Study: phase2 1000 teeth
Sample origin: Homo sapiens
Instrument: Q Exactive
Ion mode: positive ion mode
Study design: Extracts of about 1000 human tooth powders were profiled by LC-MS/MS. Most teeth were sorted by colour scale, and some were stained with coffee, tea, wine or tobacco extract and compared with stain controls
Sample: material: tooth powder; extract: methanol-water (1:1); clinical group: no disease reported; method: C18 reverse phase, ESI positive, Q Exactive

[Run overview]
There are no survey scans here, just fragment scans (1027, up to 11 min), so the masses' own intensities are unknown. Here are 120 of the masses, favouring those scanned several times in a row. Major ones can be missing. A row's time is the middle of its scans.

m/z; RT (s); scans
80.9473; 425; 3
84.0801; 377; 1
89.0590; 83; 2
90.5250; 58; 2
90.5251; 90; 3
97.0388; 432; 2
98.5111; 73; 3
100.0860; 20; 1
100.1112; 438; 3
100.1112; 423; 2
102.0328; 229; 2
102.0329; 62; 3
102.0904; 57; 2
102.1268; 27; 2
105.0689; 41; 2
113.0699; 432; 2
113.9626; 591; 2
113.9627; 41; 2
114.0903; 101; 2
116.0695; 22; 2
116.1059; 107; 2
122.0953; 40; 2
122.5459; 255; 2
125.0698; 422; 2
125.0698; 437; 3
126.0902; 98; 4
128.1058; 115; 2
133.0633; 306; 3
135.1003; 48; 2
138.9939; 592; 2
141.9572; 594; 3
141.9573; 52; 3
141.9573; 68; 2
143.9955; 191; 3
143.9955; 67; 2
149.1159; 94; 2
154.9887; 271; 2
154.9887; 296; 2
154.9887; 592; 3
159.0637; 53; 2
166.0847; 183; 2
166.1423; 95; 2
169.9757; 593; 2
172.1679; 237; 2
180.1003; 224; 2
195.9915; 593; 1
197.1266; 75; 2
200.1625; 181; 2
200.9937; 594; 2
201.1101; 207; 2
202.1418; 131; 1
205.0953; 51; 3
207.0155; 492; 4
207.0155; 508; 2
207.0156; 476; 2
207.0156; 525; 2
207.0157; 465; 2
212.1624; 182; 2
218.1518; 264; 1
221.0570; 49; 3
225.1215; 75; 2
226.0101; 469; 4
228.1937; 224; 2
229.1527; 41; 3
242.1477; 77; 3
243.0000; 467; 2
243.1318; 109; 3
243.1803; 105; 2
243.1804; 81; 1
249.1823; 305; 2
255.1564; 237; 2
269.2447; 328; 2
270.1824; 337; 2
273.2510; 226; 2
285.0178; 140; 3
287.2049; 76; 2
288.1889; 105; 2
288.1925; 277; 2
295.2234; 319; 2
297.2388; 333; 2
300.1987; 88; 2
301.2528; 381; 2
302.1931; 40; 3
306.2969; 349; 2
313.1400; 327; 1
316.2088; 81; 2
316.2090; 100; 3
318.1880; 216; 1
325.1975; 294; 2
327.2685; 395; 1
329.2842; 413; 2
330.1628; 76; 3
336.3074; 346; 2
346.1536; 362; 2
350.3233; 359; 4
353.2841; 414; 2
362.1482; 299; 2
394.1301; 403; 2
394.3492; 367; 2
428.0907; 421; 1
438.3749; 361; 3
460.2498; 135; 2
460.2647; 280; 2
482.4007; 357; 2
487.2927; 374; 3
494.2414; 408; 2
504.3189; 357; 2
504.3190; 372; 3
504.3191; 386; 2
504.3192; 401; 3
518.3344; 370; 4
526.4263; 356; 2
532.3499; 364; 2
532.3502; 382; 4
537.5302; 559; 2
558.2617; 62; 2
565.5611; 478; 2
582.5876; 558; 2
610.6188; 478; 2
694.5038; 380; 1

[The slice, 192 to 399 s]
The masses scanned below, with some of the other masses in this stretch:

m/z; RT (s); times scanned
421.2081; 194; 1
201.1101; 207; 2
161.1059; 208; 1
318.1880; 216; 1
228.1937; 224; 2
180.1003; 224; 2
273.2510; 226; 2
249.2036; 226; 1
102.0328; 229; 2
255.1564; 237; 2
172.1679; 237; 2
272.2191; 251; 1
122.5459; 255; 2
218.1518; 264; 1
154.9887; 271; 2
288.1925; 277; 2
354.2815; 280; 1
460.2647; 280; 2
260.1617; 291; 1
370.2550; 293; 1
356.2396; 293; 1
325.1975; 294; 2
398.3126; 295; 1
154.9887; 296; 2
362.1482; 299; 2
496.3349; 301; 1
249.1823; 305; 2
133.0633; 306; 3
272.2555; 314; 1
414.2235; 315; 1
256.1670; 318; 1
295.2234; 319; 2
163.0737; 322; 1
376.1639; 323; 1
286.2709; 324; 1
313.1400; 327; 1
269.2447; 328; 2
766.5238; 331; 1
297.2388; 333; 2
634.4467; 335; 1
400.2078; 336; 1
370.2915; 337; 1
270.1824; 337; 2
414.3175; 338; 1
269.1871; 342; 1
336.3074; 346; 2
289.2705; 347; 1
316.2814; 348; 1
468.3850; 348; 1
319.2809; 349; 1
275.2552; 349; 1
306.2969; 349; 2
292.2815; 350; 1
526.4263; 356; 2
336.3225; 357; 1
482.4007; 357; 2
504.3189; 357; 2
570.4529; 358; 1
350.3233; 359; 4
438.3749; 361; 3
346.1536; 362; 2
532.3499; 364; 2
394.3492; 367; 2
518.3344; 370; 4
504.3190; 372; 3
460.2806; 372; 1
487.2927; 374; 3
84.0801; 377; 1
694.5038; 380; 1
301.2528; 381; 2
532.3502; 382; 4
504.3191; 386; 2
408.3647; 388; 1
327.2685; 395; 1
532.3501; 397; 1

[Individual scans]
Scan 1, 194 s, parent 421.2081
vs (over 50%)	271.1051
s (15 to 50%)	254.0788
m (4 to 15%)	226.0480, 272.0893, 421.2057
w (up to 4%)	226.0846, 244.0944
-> Tentative composition C25H29N2O4+. (p = 0.74).
Peak formulas, by exact mass:
  226.0480 C13H8NO3+ (C12H21NO lost)
  254.0788 C15H12NO3+ (C10H17NO lost)
  271.1051 C15H15N2O3+ (C10H14O lost)
  272.0893 C15H14NO4+ (C10H15N lost)
  421.2057 C25H29N2O4+ precursor

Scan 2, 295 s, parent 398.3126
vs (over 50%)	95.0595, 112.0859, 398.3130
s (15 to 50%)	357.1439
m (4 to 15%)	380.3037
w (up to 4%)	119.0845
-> C25H40N3O+; most likely C25H39N3O as [M+H]+. No structure assigned. (p = 0.95).
Peak formulas, by exact mass:
  95.0595 C5H7N2+
  112.0859 C5H10N3+
  380.3037 C25H38N3+ (H2O lost)
  398.3130 C25H40N3O+ precursor

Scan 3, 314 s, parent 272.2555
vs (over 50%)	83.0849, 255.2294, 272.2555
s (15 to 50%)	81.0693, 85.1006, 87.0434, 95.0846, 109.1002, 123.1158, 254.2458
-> The ion is C16H34NO2+. (p = 1.00).
Peak formulas, by exact mass:
  81.0693 C6H9+
  83.0849 C6H11+ (C10H23NO2 lost)
  85.1006 C6H13+ (C10H21NO2 lost)
  87.0434 C4H7O2+ (C12H27N lost)
  95.0846 C7H11+
  109.1002 C8H13+
  123.1158 C9H15+
  254.2458 C16H32NO+ (H2O lost)
  255.2294 C16H31O2+ (NH3 lost)
  272.2555 C16H34NO2+ precursor

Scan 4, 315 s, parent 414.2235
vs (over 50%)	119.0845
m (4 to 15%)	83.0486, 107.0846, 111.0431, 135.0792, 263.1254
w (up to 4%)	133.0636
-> The ion is C24H32NO5+. (p = 0.96).
Peak formulas, by exact mass:
  83.0486 C5H7O+
  107.0846 C8H11+
  111.0431 C6H7O2+
  119.0845 C9H11+
  135.0792 C9H11O+
  263.1254 C15H19O4+ (C9H13NO lost)

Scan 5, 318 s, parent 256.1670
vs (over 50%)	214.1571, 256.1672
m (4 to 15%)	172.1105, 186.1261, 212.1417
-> The ion is C17H22NO+. (p = 0.99).
Peak formulas, by exact mass:
  172.1105 C12H14N+ (C5H8O lost)
  186.1261 C13H16N+ (C4H6O lost)
  212.1417 C15H18N+ (C2H4O lost)
  214.1571 C15H20N+ (C2H2O lost)
  256.1672 C17H22NO+ precursor

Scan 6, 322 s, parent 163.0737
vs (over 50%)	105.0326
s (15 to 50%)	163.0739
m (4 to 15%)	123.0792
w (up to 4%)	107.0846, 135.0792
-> The ion is C10H11O2+. (p = 1.00).
Peak formulas, by exact mass:
  105.0326 C7H5O+ (C3H6O lost)
  163.0739 C10H11O2+ precursor

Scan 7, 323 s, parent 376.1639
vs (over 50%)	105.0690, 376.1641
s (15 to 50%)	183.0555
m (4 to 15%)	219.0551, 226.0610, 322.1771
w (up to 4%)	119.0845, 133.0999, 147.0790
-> The ion is C21H27ClNO3+. (p = 0.92). Class: Prenol lipids.
Peak formulas, by exact mass:
  105.0690 C8H9+
  119.0845 C9H11+
  183.0555 C10H12ClO+ (C11H15NO2 lost)
  219.0551 C13H12ClO+ (C8H15NO2 lost)
  226.0610 C11H13ClNO2+ (C10H14O lost)
  322.1771 C21H24NO2+
  376.1641 C21H27ClNO3+ precursor

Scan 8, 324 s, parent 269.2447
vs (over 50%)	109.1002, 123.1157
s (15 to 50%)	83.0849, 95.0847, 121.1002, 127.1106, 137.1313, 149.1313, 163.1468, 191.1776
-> The ion is C17H33O2+. (p = 1.00).
Peak formulas, by exact mass:
  83.0849 C6H11+ (C11H22O2 lost)
  95.0847 C7H11+ (C10H22O2 lost)
  109.1002 C8H13+ (C9H20O2 lost)
  121.1002 C9H13+
  123.1157 C9H15+ (C8H18O2 lost)
  127.1106 C8H15O+ (C9H18O lost)
  137.1313 C10H17+ (C7H16O2 lost)
  191.1776 C14H23+

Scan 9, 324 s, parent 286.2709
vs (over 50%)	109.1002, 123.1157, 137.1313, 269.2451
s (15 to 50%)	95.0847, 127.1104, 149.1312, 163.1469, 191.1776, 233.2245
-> C17H36NO2+; most likely C17H32O2 as [M+NH4]+. No structure assigned. (p = 0.95).
Peak formulas, by exact mass:
  95.0847 C7H11+
  109.1002 C8H13+
  123.1157 C9H15+
  127.1104 C8H15O+ (C9H21NO lost)
  137.1313 C10H17+
  149.1312 C11H17+
  191.1776 C14H23+
  233.2245 C17H29+ (2 H2O + NH3 lost)
  269.2451 C17H33O2+ (NH3 lost)

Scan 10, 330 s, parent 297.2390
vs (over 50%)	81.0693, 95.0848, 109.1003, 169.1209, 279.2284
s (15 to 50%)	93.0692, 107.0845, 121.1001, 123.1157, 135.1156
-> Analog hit: FA 18:2 | [M+H-H2O]+ | delta +34.0055 | +H2O2. That gives C18H33O3+. Reads as two hydroxyls across a double bond. The scaffold is a hypothesis.
Peak formulas, by exact mass:
  81.0693 C6H9+
  93.0692 C7H9+
  95.0848 C7H11+
  107.0845 C8H11+ (C10H22O3 lost)
  109.1003 C8H13+ (C10H20O3 lost)
  121.1001 C9H13+ (C9H20O3 lost)
  123.1157 C9H15+ (C9H18O3 lost)
  135.1156 C10H15+ (C8H18O3 lost)
  169.1209 C10H17O2+ (C8H16O lost)

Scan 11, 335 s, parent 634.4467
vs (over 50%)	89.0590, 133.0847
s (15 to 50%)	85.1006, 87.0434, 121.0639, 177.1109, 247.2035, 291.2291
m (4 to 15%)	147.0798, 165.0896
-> C33H60O10, seen as [M+NH4]+. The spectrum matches Nonoxynol-9, C(COCCOCCOCCOCCOCCOc1ccc(CCCCCCCCC)cc1)OCCOCCOCCO (MSI level 2).
Peak formulas, by exact mass:
  85.1006 C6H13+ (*CCCCCC)
  87.0434 C4H7O2+
  89.0590 C4H9O2+ (*CCOCCO)
  121.0639 C8H9O+
  133.0847 C6H13O3+ (*CCOCCOCCO)
  147.0798 C10H11O+
  165.0896 C10H13O2+
  177.1109 C8H17O4+ (*CCOCCOCCOCCO)
  247.2035 C17H27O+ (*CCOc1ccc(CCCCCCCCC)cc1)
  291.2291 C19H31O2+ (*CCOCCOc1ccc(CCCCCCCCC)cc1)

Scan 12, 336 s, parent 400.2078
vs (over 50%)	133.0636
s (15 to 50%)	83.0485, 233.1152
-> C23H30NO5+; most likely C23H26O5 as [M+NH4]+. No structure assigned. (p = 0.95). Class: Benzene and substituted derivatives.
Peak formulas, by exact mass:
  83.0485 C5H7O+
  133.0636 C9H9O+
  233.1152 C14H17O3+ (C9H13NO2 lost)

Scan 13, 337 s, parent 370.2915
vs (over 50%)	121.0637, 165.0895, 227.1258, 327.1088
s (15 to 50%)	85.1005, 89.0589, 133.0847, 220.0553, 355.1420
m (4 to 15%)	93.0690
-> C21H40NO4+; most likely C21H36O4 as [M+NH4]+. No structure assigned. (p = 0.98).
Peak formulas, by exact mass:
  85.1005 C6H13+
  93.0690 C7H9+
  121.0637 C8H9O+
  165.0895 C10H13O2+
  227.1258 C12H19O4+ (C9H21N lost)

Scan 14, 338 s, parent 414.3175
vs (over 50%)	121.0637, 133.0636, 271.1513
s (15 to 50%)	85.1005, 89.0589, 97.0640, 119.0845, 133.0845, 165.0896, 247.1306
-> The ion is C23H44NO5+. (p = 1.00).
Peak formulas, by exact mass:
  85.1005 C6H13+
  97.0640 C6H9O+
  119.0845 C9H11+
  121.0637 C8H9O+
  133.0636 C9H9O+
  165.0896 C10H13O2+
  271.1513 C14H23O5+ (C9H21N lost)

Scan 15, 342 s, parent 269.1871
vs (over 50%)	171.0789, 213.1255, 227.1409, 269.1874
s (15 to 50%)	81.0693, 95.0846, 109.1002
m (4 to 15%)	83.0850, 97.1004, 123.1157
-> The ion is C19H25O+. (p = 0.99).
Ranked candidates for C19H24O [M+H]+:
  0.10 CC1CCCC2(C)C1=CC(=O)c1cc(C(C)C)ccc12
  0.90 other
Peak formulas, by exact mass:
  81.0693 C6H9+ (C13H16O lost)
  83.0850 C6H11+ (C13H14O lost)
  95.0846 C7H11+ (C12H14O lost)
  97.1004 C7H13+ (C12H12O lost)
  109.1002 C8H13+ (C11H12O lost)
  123.1157 C9H15+ (C10H10O lost)
  171.0789 C12H11O+ (C7H14 lost)
  213.1255 C15H17O+ (C4H8 lost)
  227.1409 C16H19O+ (C3H6 lost)
  269.1874 C19H25O+ precursor

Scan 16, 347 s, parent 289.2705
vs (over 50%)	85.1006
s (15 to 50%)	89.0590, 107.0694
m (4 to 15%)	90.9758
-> C17H37O3+; most likely C17H36O3 as [M+H]+. No structure assigned. (p = 0.98).
Ranked candidates for C17H36O3 [M+H]+:
  0.39 2-(2-tridecoxyethoxy)ethanol, CCCCCCCCCCCCCOCCOCCO
  0.04 2-[2-(11-methyldodecoxy)ethoxy]ethanol, CC(C)CCCCCCCCCCOCCOCCO
  0.03 CCC(C)CCCCCCCCCOCCOCCO (in silico)
  0.54 other
Peak formulas, by exact mass:
  85.1006 C6H13+
  107.0694 C4H11O3+ (C13H26 lost)

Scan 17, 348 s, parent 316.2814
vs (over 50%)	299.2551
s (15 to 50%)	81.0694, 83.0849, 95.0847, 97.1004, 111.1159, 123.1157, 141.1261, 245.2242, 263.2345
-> The ion is C18H38NO3+. (p = 1.00).
Peak formulas, by exact mass:
  81.0694 C6H9+
  83.0849 C6H11+
  95.0847 C7H11+
  97.1004 C7H13+
  111.1159 C8H15+
  123.1157 C9H15+
  141.1261 C9H17O+ (C9H21NO2 lost)
  245.2242 C18H29+
  263.2345 C18H31O+ (2 H2O + NH3 lost)
  299.2551 C18H35O3+ (NH3 lost)

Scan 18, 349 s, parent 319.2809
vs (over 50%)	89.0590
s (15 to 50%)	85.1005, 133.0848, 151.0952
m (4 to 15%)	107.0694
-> The ion is C18H39O4+. (p = 1.00).
Peak formulas, by exact mass:
  85.1005 C6H13+
  107.0694 C4H11O3+
  151.0952 C6H15O4+ (C12H24 lost)

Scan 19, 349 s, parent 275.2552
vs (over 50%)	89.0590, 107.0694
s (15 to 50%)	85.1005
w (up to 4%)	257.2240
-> The ion is C16H35O3+. (p = 1.00). Class: Organooxygen compounds.
Peak formulas, by exact mass:
  85.1005 C6H13+ (C10H22O3 lost)
  107.0694 C4H11O3+ (C12H24 lost)

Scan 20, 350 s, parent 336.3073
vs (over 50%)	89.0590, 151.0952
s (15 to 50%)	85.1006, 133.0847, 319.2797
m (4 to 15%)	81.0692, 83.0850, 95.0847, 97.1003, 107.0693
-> Likely Triethylene Glycol Monododecyl Ether, CCCCCCCCCCCCOCCOCCOCCO or a close isomer (C18H38O4, [M+NH4]+). (p = 0.71). Class: Organooxygen compounds.
Peak formulas, by exact mass:
  81.0692 C6H9+
  83.0850 C6H11+
  85.1006 C6H13+
  95.0847 C7H11+
  97.1003 C7H13+
  107.0693 C4H11O3+
  151.0952 C6H15O4+ (C12H27N lost)

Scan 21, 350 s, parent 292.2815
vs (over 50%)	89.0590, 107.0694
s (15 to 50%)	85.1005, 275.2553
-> [M+NH4]+ of C16H34O3; a weak lead is 2-(2-dodecoxyethoxy)ethanol, CCCCCCCCCCCCOCCOCCO or something close to it. (p = 0.54).
Peak formulas, by exact mass:
  85.1005 C6H13+
  107.0694 C4H11O3+ (C12H27N lost)
  275.2553 C16H35O3+ (NH3 lost)

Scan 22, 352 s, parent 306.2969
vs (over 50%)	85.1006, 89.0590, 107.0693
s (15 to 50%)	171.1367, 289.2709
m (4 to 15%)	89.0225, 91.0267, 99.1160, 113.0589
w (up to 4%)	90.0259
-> Appears at about the same time as scan 16, and together they fit one molecule, C17H36O3, as [M+H]+ there and [M+NH4]+ here. The ion is then C17H40NO3+.
Ranked candidates for C17H36O3 [M+NH4]+:
  0.16 2-(2-tridecoxyethoxy)ethanol, CCCCCCCCCCCCCOCCOCCO
  0.08 2-[2-(11-methyldodecoxy)ethoxy]ethanol, CC(C)CCCCCCCCCCOCCOCCO
  0.03 CCC(C)CCCCCCCCCOCCOCCO (in silico)
  0.73 other
Peak formulas, by exact mass:
  85.1006 C6H13+
  99.1160 C7H15+
  107.0693 C4H11O3+ (C13H29N lost)
  289.2709 C17H37O3+ (NH3 lost)

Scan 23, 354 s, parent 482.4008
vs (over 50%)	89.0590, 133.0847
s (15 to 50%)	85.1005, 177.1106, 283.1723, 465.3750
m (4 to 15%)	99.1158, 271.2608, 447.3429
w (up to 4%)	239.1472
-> C25H56NO7+; most likely C25H52O7 as [M+NH4]+. No structure assigned. (p = 0.99).
Peak formulas, by exact mass:
  85.1005 C6H13+
  99.1158 C7H15+
  283.1723 C12H27O7+ (C13H29N lost)
  465.3750 C25H53O7+ (NH3 lost)

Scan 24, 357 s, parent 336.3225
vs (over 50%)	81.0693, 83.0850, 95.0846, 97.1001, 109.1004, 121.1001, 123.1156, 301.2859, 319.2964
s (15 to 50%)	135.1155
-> C22H42NO+; most likely C22H41NO as [M+H]+. No structure assigned. (p = 0.94).
Peak formulas, by exact mass:
  81.0693 C6H9+
  83.0850 C6H11+
  95.0846 C7H11+
  97.1001 C7H13+
  109.1004 C8H13+
  121.1001 C9H13+
  123.1156 C9H15+
  135.1155 C10H15+
  301.2859 C22H37+ (H2O + NH3 lost)
  319.2964 C22H39O+ (NH3 lost)

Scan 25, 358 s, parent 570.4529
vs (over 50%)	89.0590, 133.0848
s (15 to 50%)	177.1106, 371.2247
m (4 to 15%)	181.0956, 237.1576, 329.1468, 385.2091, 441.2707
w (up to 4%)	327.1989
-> C29H64NO9+; most likely C29H60O9 as [M+NH4]+. No structure assigned. (p = 0.94).
Ranked candidates for C29H60O9 [M+NH4]+:
  0.26 CCCCCCCCCCCC(C)OCCOCCOCCOCCOCCOCCOCCOCCO
  0.14 CCCCCCCCCCCCCOCCOCCOCCOCCOCCOCCOCCOCCO
  0.04 CCCCCCCCCCC(CC)OCCOCCOCCOCCOCCOCCOCCOCCO (in silico)
  0.03 CCCCCCC(CCCCCC)OCCOCCOCCOCCOCCOCCOCCOCCO (in silico)
  0.53 other
Peak formulas, by exact mass:
  89.0590 C4H9O2+
  133.0848 C6H13O3+
  177.1106 C8H17O4+
  371.2247 C16H35O9+ (C13H29N lost)

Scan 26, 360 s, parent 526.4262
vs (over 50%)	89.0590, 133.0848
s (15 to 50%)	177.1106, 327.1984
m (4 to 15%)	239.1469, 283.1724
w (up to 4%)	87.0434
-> C27H60NO8+; most likely C27H56O8 as [M+NH4]+. No structure assigned. (p = 0.99).
Ranked candidates for C27H56O8 [M+NH4]+:
  0.19 CCCCCCCCCCCCCOCCOCCOCCOCCOCCOCCOCCO
  0.10 CCCCCCCCCCCC(C)OCCOCCOCCOCCOCCOCCOCCO (in silico)
  0.71 other
Peak formulas, by exact mass:
  239.1469 C10H23O6+
  283.1724 C12H27O7+
  327.1984 C14H31O8+ (C13H29N lost)

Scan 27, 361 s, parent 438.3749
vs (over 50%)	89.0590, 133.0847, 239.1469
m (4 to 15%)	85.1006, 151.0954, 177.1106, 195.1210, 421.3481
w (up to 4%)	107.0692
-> C23H52NO6+; most likely C23H48O6 as [M+NH4]+. No structure assigned. (p = 0.98).
Peak formulas, by exact mass:
  85.1006 C6H13+
  151.0954 C6H15O4+
  195.1210 C8H19O5+
  239.1469 C10H23O6+ (C13H29N lost)
  421.3481 C23H49O6+ (NH3 lost)

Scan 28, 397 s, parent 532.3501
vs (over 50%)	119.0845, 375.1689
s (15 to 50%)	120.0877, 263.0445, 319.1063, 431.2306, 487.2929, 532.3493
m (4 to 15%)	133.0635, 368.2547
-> Formula C31H50NO4P ([M+H]+), rings plus double bonds: 8. No structure assigned.
Peak formulas, by exact mass:
  119.0845 C9H11+
  133.0635 C9H9O+
  263.0445 C13H12O4P+
  319.1063 C17H20O4P+
  375.1689 C21H28O4P+ (C10H23N lost)
  431.2306 C25H36O4P+ (C6H15N lost)
  487.2929 C29H44O4P+ (C2H7N lost)
  532.3493 C31H51NO4P+ precursor

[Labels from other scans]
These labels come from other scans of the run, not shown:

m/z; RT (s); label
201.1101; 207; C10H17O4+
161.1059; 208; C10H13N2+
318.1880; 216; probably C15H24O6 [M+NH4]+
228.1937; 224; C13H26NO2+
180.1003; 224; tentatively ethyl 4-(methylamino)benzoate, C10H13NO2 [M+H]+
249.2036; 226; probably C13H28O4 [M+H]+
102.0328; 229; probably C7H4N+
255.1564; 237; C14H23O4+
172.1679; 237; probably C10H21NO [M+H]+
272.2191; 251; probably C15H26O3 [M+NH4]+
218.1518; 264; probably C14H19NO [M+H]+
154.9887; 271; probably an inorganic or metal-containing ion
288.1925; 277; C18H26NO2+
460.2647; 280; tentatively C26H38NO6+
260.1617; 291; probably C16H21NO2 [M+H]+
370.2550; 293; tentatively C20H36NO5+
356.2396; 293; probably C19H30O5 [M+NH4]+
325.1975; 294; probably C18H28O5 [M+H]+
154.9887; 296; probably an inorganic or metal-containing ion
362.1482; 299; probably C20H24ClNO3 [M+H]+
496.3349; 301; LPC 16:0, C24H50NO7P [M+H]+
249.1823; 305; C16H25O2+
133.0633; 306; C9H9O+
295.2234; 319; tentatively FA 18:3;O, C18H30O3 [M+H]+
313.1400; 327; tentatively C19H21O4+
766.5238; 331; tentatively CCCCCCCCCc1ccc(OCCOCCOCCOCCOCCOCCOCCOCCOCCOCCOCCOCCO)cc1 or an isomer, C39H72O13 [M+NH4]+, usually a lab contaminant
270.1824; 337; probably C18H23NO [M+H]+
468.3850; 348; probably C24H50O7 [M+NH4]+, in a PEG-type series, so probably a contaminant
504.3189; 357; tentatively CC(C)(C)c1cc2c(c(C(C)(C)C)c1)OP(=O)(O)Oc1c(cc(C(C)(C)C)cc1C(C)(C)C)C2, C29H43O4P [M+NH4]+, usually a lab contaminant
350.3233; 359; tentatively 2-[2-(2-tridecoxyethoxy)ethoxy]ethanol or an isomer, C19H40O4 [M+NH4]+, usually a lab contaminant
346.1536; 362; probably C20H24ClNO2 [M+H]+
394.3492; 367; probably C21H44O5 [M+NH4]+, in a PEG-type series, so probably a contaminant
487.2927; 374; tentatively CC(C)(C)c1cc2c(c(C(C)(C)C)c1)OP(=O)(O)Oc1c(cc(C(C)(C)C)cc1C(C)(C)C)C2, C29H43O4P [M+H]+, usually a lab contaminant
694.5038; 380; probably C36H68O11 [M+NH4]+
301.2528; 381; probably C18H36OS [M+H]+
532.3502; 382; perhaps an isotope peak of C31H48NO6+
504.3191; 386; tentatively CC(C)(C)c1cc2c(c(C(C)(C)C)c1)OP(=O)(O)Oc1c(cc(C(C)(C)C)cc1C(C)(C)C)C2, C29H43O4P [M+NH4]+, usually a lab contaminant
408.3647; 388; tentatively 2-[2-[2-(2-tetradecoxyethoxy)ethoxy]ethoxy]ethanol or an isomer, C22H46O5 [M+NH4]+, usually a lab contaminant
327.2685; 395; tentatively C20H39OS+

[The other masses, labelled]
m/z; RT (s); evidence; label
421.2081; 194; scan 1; tentatively C25H29N2O4+
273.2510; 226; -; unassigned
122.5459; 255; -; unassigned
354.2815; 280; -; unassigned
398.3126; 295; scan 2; probably C25H39N3O [M+H]+
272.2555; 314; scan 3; C16H34NO2+
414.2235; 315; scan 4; C24H32NO5+
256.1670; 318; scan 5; C17H22NO+
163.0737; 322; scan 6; C10H11O2+
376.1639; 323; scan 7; C21H27ClNO3+
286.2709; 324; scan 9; probably C17H32O2 [M+NH4]+
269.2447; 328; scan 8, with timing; probably [M+H]+ of the molecule that gives 286.2709 (C17H32O2)
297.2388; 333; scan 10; C18H33O3+
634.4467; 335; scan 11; putatively Nonoxynol-9, C33H60O10 [M+NH4]+, usually a lab contaminant
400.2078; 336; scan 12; probably C23H26O5 [M+NH4]+
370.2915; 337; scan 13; probably C21H36O4 [M+NH4]+, in a PEG-type series, so probably a contaminant
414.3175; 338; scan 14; C23H44NO5+, in a PEG-type series, so probably a contaminant
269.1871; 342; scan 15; C19H25O+
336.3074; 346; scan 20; likely Triethylene Glycol Monododecyl Ether or an isomer, C18H38O4 [M+NH4]+, usually a lab contaminant
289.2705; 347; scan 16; probably C17H36O3 [M+H]+
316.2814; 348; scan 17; C18H38NO3+
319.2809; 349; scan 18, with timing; probably [M+H]+ of the molecule that gives 336.3074 (likely Triethylene Glycol Monododecyl Ether or an isomer), usually a lab contaminant
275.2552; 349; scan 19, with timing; probably [M+H]+ of the molecule that gives 292.2815 (tentatively 2-(2-dodecoxyethoxy)ethanol or an isomer), usually a lab contaminant
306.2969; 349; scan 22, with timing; probably [M+NH4]+ of the molecule that gives 289.2705 (C17H36O3)
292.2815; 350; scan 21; tentatively 2-(2-dodecoxyethoxy)ethanol or an isomer, C16H34O3 [M+NH4]+, usually a lab contaminant
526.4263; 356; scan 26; probably C27H56O8 [M+NH4]+, in a PEG-type series, so probably a contaminant
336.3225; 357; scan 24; probably C22H41NO [M+H]+
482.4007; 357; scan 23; probably C25H52O7 [M+NH4]+, in a PEG-type series, so probably a contaminant
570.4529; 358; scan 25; probably C29H60O9 [M+NH4]+, in a PEG-type series, so probably a contaminant
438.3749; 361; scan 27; probably C23H48O6 [M+NH4]+, in a PEG-type series, so probably a contaminant
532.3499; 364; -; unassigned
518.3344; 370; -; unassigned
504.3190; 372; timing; probably [M+NH4]+ of the molecule that gives 487.2927 (C29H43O4P), usually a lab contaminant
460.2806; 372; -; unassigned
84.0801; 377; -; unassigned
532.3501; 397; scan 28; probably C31H50NO4P [M+H]+

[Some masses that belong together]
- At 324 s, 2 masses probably come from one molecule, C17H32O2: 286.2709 [M+NH4]+ and 269.2447 [M+H]+.
- At 346 s, 2 masses probably come from one molecule, likely Triethylene Glycol Monododecyl Ether or an isomer (C18H38O4), usually a lab contaminant: 336.3074 [M+NH4]+ and 319.2809 [M+H]+.
- At 347 s, 2 masses probably come from one molecule, C17H36O3: 289.2705 [M+H]+ and 306.2969 [M+NH4]+.
- At 350 s, 2 masses probably come from one molecule, tentatively 2-(2-dodecoxyethoxy)ethanol or an isomer (C16H34O3), usually a lab contaminant: 292.2815 [M+NH4]+ and 275.2552 [M+H]+.
- At 374 s, 2 masses probably come from one molecule, tentatively CC(C)(C)c1cc2c(c(C(C)(C)C)c1)OP(=O)(O)Oc1c(cc(C(C)(C)C)cc1C(C)(C)C)C2 (C29H43O4P), usually a lab contaminant: 487.2927 [M+H]+ and 504.3190 [M+NH4]+.